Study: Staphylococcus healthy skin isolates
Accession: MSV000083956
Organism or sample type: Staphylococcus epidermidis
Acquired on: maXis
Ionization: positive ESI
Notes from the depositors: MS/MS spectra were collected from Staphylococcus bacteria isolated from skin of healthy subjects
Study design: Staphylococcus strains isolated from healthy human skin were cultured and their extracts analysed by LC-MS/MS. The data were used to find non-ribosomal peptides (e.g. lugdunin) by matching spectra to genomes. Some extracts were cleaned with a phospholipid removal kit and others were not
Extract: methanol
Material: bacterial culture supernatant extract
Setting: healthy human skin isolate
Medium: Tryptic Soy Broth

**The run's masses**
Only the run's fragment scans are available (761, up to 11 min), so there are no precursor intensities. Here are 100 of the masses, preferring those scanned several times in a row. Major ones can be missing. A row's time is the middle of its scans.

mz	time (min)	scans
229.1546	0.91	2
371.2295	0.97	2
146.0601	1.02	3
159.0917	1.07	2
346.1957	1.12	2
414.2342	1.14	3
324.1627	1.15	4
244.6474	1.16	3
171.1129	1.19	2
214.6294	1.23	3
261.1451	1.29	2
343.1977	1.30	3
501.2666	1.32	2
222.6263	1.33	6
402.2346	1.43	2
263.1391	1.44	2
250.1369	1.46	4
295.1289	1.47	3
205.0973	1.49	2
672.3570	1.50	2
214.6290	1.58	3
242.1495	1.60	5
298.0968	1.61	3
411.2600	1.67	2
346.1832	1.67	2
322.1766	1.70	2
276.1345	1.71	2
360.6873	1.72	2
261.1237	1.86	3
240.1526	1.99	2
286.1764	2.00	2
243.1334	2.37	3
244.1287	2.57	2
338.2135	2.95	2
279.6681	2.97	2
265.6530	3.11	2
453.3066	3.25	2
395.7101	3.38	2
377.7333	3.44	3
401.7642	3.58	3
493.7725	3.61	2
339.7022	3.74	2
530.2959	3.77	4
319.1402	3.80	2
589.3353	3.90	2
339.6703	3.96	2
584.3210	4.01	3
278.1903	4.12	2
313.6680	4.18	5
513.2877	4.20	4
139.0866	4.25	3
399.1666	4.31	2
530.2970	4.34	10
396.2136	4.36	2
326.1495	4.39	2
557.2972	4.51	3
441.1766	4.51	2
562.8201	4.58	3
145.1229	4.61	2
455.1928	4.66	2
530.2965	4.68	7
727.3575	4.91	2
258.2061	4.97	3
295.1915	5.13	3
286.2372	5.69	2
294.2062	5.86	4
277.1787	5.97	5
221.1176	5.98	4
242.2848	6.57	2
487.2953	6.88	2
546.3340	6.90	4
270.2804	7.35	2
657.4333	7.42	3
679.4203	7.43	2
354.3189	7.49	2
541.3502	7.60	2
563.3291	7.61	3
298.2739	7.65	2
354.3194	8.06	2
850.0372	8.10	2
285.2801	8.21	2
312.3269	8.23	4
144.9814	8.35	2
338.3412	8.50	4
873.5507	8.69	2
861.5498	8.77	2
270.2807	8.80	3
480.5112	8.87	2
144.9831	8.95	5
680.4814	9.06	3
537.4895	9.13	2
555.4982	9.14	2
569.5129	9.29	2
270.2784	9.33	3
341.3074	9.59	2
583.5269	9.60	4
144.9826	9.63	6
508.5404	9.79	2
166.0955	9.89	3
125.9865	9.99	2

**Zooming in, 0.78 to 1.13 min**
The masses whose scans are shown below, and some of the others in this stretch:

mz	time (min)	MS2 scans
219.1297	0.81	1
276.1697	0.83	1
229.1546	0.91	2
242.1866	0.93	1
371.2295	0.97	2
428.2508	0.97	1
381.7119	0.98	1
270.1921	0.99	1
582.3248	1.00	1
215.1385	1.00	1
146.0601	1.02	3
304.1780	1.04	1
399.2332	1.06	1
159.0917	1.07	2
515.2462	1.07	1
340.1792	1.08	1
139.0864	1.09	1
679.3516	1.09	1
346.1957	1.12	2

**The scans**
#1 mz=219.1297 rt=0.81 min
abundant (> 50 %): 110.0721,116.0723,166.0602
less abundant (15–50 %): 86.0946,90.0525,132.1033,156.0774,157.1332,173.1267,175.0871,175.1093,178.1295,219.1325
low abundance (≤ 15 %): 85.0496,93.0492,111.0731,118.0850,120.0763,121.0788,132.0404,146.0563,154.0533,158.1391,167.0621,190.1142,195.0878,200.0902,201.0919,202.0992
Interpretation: Low-mass fragments fit 86.0946 C5H12N+. Often a marker: 86.0946 (leucine or isoleucine immonium); isomers are possible.

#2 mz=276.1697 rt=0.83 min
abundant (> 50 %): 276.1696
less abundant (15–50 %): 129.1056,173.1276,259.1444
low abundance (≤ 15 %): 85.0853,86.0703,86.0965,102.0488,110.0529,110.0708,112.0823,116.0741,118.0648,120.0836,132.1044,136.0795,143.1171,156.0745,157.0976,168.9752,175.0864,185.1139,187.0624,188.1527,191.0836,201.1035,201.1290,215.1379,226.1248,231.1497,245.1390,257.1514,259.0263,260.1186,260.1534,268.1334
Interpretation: Ion formula probably C15H22N3O2+.
Fragment ions:
- 276.1696 C15H22N3O2+ (precursor)
- 259.1444 C15H19N2O2+
- 231.1497 C14H19N2O+
- 201.1290 C14H17O+
- 201.1035 C12H13N2O+
- 175.0864 C10H11N2O+
- 173.1276 C8H17N2O2+
- 157.0976 C7H13N2O2+
- 143.1171 C7H15N2O+
- 118.0648 C8H8N+
- 110.0708 C5H8N3+
- 86.0965 C5H12N+
- 86.0703 C3H8N3+
Candidates for C15H21N3O2 [M+H]+, with the chance of each:
- 15% 5-Hydroxyprimaquine, COc1cc(NC(C)CCCN)c2ncccc2c1O
- 85% not listed

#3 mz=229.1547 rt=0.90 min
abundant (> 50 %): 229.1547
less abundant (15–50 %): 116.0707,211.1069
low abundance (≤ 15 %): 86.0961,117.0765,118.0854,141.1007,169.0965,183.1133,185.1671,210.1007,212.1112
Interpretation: Ion formula probably C11H21N2O3+. Class: Carboxylic acids and derivatives.
Fragment ions:
- 229.1547 C11H21N2O3+ (precursor)
- 183.1133 C9H15N2O2+
- 169.0965 C8H13N2O2+
- 141.1007 C7H13N2O+
- 118.0854 C5H12NO2+
- 116.0707 C5H10NO2+
- 86.0961 C5H12N+
Candidates for C11H20N2O3 [M+H]+, with the chance of each:
- 13% H-Ile-Pro-OH, CCC(C)C(N)C(=O)N1CCCC1C(=O)O
- 11% Leucylproline, CC(C)CC(N)C(=O)N1CCCC1C(=O)O
- 76% not listed

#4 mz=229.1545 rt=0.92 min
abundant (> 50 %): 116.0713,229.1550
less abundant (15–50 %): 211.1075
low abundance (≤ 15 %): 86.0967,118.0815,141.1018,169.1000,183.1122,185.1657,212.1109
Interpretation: Ion formula probably C11H21N2O3+.
Fragment ions:
- 229.1550 C11H21N2O3+ (precursor)
- 183.1122 C9H15N2O2+
- 141.1018 C7H13N2O+
- 116.0713 C5H10NO2+
- 86.0967 C5H12N+
Candidates for C11H20N2O3 [M+H]+, with the chance of each:
- 13% H-Ile-Pro-OH, CCC(C)C(N)C(=O)N1CCCC1C(=O)O
- 11% Leucylproline, CC(C)CC(N)C(=O)N1CCCC1C(=O)O
- 76% not listed

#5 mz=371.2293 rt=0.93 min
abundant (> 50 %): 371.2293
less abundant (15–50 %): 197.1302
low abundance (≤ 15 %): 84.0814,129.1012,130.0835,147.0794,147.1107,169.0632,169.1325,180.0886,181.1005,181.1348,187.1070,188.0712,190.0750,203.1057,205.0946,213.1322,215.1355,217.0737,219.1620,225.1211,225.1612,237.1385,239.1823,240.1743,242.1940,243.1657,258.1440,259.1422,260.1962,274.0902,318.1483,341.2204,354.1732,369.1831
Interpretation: Ion formula probably C17H31N4O5+. A better scan would help confirm this.
Fragment ions:
- 371.2293 C17H31N4O5+ (precursor)
- 341.2204 C16H29N4O4+
- 260.1962 C12H26N3O3+
- 258.1440 C11H20N3O4+
- 237.1385 C16H17N2+
- 225.1612 C12H21N2O2+
- 213.1322 C9H17N4O2+
- 203.1057 C13H15O2+
- 188.0712 C11H10NO2+
- 187.1070 C8H15N2O3+
- 181.1348 C10H17N2O+
- 181.1005 C14H13+
- 169.1325 C9H17N2O+
- 147.1107 C6H15N2O2+
- 147.0794 C10H11O+
- 129.1012 C6H13N2O+
- 84.0814 C5H10N+

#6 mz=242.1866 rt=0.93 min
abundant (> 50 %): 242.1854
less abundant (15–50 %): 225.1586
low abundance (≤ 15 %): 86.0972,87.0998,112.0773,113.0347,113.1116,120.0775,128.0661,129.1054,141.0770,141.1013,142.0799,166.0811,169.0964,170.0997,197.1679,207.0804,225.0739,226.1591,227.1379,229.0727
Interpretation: Ion formula probably C12H24N3O2+. A better scan would help confirm this.
Fragment ions:
- 242.1854 C12H24N3O2+ (precursor)
- 225.1586 C12H21N2O2+
- 169.0964 C8H13N2O2+
- 141.1013 C7H13N2O+
- 120.0775 C3H10N3O2+
- 113.0347 C4H5N2O2+
- 86.0972 C5H12N+

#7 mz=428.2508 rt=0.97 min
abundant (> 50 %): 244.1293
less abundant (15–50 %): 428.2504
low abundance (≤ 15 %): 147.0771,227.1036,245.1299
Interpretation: Ion C19H34N5O6+, likely [M+H]+ of C19H33N5O6; structure open.
Fragment ions:
- 428.2504 C19H34N5O6+ (precursor)
- 244.1293 C10H18N3O4+
- 227.1036 C10H15N2O4+
- 147.0771 C5H11N2O3+
Candidates for C19H33N5O6 [M+H]+, with the chance of each:
- 14% CCC(C)C(NC(=O)C(C)N)C(=O)N1CCCC1C(=O)NC(CCC(N)=O)C(=O)O (in silico)
- 9% CC(C)CC(NC(=O)C(C)N)C(=O)N1CCCC1C(=O)NC(CCC(N)=O)C(=O)O (in silico)
- 77% not listed

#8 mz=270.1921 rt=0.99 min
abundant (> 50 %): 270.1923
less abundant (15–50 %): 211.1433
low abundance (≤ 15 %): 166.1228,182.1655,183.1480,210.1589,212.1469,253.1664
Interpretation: Tentatively cyclo(L-Leu-Arg), CC(C)CC1NC(=O)C(CCCNC(=N)N)NC1=O or a related isomer (C12H23N5O2, [M+H]+).
Fragment ions:
- 270.1923 C12H24N5O2+ (precursor)
- 253.1664 C12H21N4O2+
- 211.1433 C11H19N2O2+
- 183.1480 C10H19N2O+
- 166.1228 C10H16NO+
Candidates for C12H23N5O2 [M+H]+, with the chance of each:
- 36% cyclo(L-Leu-Arg), CC(C)CC1NC(=O)C(CCCNC(=N)N)NC1=O
- 8% CCC(C)C1NC(=O)C(CCCNC(=N)N)NC1=O (in silico)
- 56% not listed

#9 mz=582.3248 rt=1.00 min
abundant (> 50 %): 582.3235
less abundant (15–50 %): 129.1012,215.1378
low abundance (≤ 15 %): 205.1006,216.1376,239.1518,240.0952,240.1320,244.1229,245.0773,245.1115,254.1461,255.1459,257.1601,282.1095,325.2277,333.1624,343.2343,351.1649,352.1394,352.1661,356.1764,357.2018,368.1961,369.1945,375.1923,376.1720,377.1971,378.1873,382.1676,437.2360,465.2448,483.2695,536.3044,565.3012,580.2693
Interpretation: Ion C26H44N7O8+, likely [M+H]+ of C26H43N7O8; structure open. Class: Polypeptides.
Fragment ions:
- 582.3235 C26H44N7O8+ (precursor)
- 565.3012 C26H41N6O8+
- 368.1961 C16H26N5O5+
- 356.1764 C11H26N5O8+
- 333.1624 C14H25N2O7+
- 325.2277 C21H29N2O+
- 257.1601 C11H21N4O3+
- 254.1461 C7H20N5O5+
- 244.1229 C5H18N5O6+
- 216.1376 C14H18NO+
- 215.1378 C10H19N2O3+
- 205.1006 C16H13+
- 129.1012 C6H13N2O+
Candidates for C26H43N7O8 [M+H]+, with the chance of each:
- 17% CC(C)C(NC(=O)C1CCCN1C(=O)C(CCCCN)NC(=O)C(CCC(N)=O)NC(=O)C1CCC(=O)N1)C(=O)O (in silico)
- 83% not listed

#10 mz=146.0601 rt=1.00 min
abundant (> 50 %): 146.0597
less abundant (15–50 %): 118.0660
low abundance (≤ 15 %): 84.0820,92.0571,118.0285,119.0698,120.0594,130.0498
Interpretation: The ion is C9H8NO+. A better scan would help confirm this.
Fragment ions:
- 146.0597 C9H8NO+ (precursor)
- 118.0660 C8H8N+

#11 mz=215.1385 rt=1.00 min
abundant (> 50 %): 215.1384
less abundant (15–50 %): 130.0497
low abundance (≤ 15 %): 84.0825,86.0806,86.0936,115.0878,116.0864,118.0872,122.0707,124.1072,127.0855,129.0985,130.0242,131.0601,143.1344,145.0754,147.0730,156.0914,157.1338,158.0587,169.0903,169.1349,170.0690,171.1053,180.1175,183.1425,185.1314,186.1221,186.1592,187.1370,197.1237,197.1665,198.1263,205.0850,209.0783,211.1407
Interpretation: Ion C10H19N2O3+, likely [M+H]+ of C10H18N2O3; structure open.
Fragment ions:
- 215.1384 C10H19N2O3+ (precursor)
- 169.1349 C9H17N2O+
- 157.1338 C8H17N2O+
- 145.0754 C9H9N2+
- 131.0601 C8H7N2+
- 130.0497 C5H8NO3+
- 127.0855 C6H11N2O+
- 118.0872 C5H12NO2+
- 115.0878 C5H11N2O+
- 84.0825 C5H10N+

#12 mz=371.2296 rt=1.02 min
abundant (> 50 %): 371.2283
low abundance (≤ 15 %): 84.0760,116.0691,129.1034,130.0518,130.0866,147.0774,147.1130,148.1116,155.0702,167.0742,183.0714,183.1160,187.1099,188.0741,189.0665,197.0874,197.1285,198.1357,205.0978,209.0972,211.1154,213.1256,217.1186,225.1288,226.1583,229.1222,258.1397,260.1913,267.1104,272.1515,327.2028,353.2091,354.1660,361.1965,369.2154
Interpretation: Ion formula probably C17H31N4O5+. A better scan would help confirm this.
Fragment ions:
- 371.2283 C17H31N4O5+ (precursor)
- 327.2028 C15H27N4O4+
- 229.1222 C15H17O2+
- 226.1583 C16H20N+
- 217.1186 C9H17N2O4+
- 209.0972 C15H13O+
- 197.1285 C10H17N2O2+
- 197.0874 C4H13N4O5+
- 189.0665 C10H9N2O2+
- 183.1160 C14H15+
- 155.0702 C8H11O3+
- 148.1116 C10H14N+
- 147.1130 C6H15N2O2+
- 147.0774 C5H11N2O3+
- 130.0866 C6H12NO2+
- 129.1034 C6H13N2O+

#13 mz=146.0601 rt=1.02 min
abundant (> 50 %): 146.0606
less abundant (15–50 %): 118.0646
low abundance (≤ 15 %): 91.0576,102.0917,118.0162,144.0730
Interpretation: The ion is C9H8NO+. A better scan would help confirm this.
Fragment ions:
- 146.0606 C9H8NO+ (precursor)
- 118.0646 C8H8N+

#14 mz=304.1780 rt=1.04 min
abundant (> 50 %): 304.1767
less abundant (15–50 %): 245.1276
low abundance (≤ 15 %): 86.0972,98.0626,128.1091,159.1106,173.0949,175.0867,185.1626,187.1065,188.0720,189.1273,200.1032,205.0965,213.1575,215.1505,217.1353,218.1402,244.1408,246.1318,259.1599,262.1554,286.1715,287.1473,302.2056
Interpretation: Tentatively N=C(N)NCCCC1NC(=O)C(Cc2ccccc2)NC1=O or a related isomer (C15H21N5O2, [M+H]+).
Fragment ions:
- 304.1767 C15H22N5O2+ (precursor)
- 287.1473 C15H19N4O2+
- 245.1276 C14H17N2O2+
- 217.1353 C13H17N2O+
- 205.0965 C11H13N2O2+
- 188.0720 C11H10NO2+
- 175.0867 C10H11N2O+
- 173.0949 C12H13O+
- 86.0972 C5H12N+

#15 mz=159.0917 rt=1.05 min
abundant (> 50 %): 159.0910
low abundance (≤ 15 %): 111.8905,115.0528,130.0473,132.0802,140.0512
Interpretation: Ion C10H11N2+, likely [M+H]+ of C10H10N2; structure open.
Fragment ions:
- 159.0910 C10H11N2+ (precursor)
- 132.0802 C9H10N+
- 115.0528 C9H7+
Candidates for C10H10N2 [M+H]+, with the chance of each:
- 37% 1,5-Naphthalenediamine, Nc1cccc2c(N)cccc12
- 6% 3,7-diazatricyclo[4.2.2.22,5]dodeca-3,7,9,11-tetraene, C1=CC2N=CC1C1C=CC2C=N1
- 4% 1,2,3,4-tetrahydroisoquinoline-3-carbonitrile, N#CC1Cc2ccccc2CN1
- 53% not listed

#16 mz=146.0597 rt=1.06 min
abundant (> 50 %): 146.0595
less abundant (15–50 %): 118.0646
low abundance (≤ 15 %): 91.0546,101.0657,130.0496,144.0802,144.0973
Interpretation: The ion is C9H8NO+.
Fragment ions:
- 146.0595 C9H8NO+ (precursor)
- 118.0646 C8H8N+
- 91.0546 C7H7+

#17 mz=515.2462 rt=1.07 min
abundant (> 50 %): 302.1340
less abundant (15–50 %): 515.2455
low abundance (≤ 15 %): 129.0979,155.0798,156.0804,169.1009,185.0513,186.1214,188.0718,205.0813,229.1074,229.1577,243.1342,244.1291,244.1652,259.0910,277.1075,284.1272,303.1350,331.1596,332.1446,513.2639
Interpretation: Ion C21H35N6O9+, likely [M+H]+ of C21H34N6O9; structure open.
Fragment ions:
- 515.2455 C21H35N6O9+ (precursor)
- 302.1340 C12H20N3O6+
- 244.1291 C10H18N3O4+
- 229.1577 C16H21O+
- 188.0718 C11H10NO2+
Candidates for C21H34N6O9 [M+H]+, with the chance of each:
- 13% CC(C)C(NC(=O)C(N)CC(N)=O)C(=O)N1CCCC1C(=O)NCC(=O)NC(CCC(=O)O)C(=O)O (in silico)
- 87% not listed

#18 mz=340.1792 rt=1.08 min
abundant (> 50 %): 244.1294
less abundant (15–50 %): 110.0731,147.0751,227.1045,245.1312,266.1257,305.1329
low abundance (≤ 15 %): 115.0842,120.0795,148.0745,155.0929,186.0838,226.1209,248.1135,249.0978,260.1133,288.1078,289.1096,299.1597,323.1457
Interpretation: Tentatively Alogliptin, Cn1c(=O)cc(N2CCCC(N)C2)n(Cc2ccccc2C#N)c1=O or a related isomer (C18H21N5O2, [M+H]+). A better scan would help confirm this.
Fragment ions:
- 266.1257 C16H16N3O+
- 248.1135 C11H14N5O2+
- 227.1045 C15H15O2+
- 226.1209 C15H16NO+
- 155.0929 C6H11N4O+
Candidates for C18H21N5O2 [M+H]+, with the chance of each:
- 31% Alogliptin, Cn1c(=O)cc(N2CCCC(N)C2)n(Cc2ccccc2C#N)c1=O
- 69% not listed

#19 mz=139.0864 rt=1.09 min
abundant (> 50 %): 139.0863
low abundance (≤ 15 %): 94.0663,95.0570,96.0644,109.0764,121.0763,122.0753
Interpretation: Ion C7H11N2O+, likely [M+H]+ of C7H10N2O; structure open.
Fragment ions:
- 139.0863 C7H11N2O+ (precursor)
- 121.0763 C7H9N2+
- 109.0764 C6H9N2+
- 94.0663 C6H8N+
Candidates for C7H10N2O [M+H]+, with the chance of each:
- 26% 2-(3-methylpyrazin-2-yl)ethanol, Cc1nccnc1CCO
- 21% 2-(6-methylpyrazin-2-yl)ethanol, Cc1cncc(CCO)n1
- 5% 2-(5-methylpyrazin-2-yl)ethanol, Cc1cnc(CCO)cn1
- 3% 3-(2-methyl-1H-imidazol-5-yl)prop-2-en-1-ol, Cc1ncc(C=CCO)[nH]1
- 45% not listed

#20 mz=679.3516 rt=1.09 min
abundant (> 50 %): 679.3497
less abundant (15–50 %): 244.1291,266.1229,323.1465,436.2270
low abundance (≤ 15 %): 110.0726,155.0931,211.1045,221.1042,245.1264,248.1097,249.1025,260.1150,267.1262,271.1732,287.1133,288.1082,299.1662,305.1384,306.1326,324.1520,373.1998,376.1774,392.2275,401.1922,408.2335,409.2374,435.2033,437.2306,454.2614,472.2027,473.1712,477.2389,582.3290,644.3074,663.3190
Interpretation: Elutes with scan 18, and together they fit one molecule, C18H21N5O2, as [M+H]+ there and [2M+H]+ here. Without that clue: Ion C29H47N10O9+, likely [M+H]+ of C29H46N10O9; structure open.
Fragment ions:
- 679.3497 C29H47N10O9+ (precursor)
- 663.3190 C28H43N10O9+
- 644.3074 C29H42N9O8+
- 155.0931 C6H11N4O+
Candidates for C29H46N10O9 [M+H]+, with the chance of each:
- 46% CC(C)CC(NC(=O)CNC(=O)C(CCC(N)=O)NC(=O)C(N)Cc1cnc[nH]1)C(=O)N1CCCC1C(=O)NC(CCC(N)=O)C(=O)O
- 5% CCC(C)C(NC(=O)CNC(=O)C(CCC(N)=O)NC(=O)C(N)Cc1cnc[nH]1)C(=O)N1CCCC1C(=O)NC(CCC(N)=O)C(=O)O (in silico)
- 49% not listed

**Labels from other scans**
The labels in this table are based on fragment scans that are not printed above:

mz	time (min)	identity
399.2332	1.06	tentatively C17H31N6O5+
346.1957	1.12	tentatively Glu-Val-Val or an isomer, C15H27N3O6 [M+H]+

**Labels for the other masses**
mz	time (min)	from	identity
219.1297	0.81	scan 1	no label
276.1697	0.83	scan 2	tentatively C15H22N3O2+
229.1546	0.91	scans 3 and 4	tentatively C11H21N2O3+
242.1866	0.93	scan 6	tentatively C12H24N3O2+
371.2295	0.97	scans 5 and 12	tentatively C17H31N4O5+
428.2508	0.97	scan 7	probably C19H33N5O6 [M+H]+
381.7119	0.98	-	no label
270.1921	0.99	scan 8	tentatively cyclo(L-Leu-Arg) or an isomer, C12H23N5O2 [M+H]+
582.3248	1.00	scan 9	probably C26H43N7O8 [M+H]+
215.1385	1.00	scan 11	probably C10H18N2O3 [M+H]+
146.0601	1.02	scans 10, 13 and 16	probably C9H8NO+
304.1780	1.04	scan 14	tentatively N=C(N)NCCCC1NC(=O)C(Cc2ccccc2)NC1=O or an isomer, C15H21N5O2 [M+H]+
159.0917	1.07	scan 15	probably C10H10N2 [M+H]+
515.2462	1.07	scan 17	probably C21H34N6O9 [M+H]+
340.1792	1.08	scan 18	tentatively Alogliptin or an isomer, C18H21N5O2 [M+H]+
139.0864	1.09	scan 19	probably C7H10N2O [M+H]+
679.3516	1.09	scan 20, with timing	probably C29H46N10O9 [M+H]+, though it may just be [2M+H]+ of the molecule that gives 340.1792 (tentatively Alogliptin or an isomer)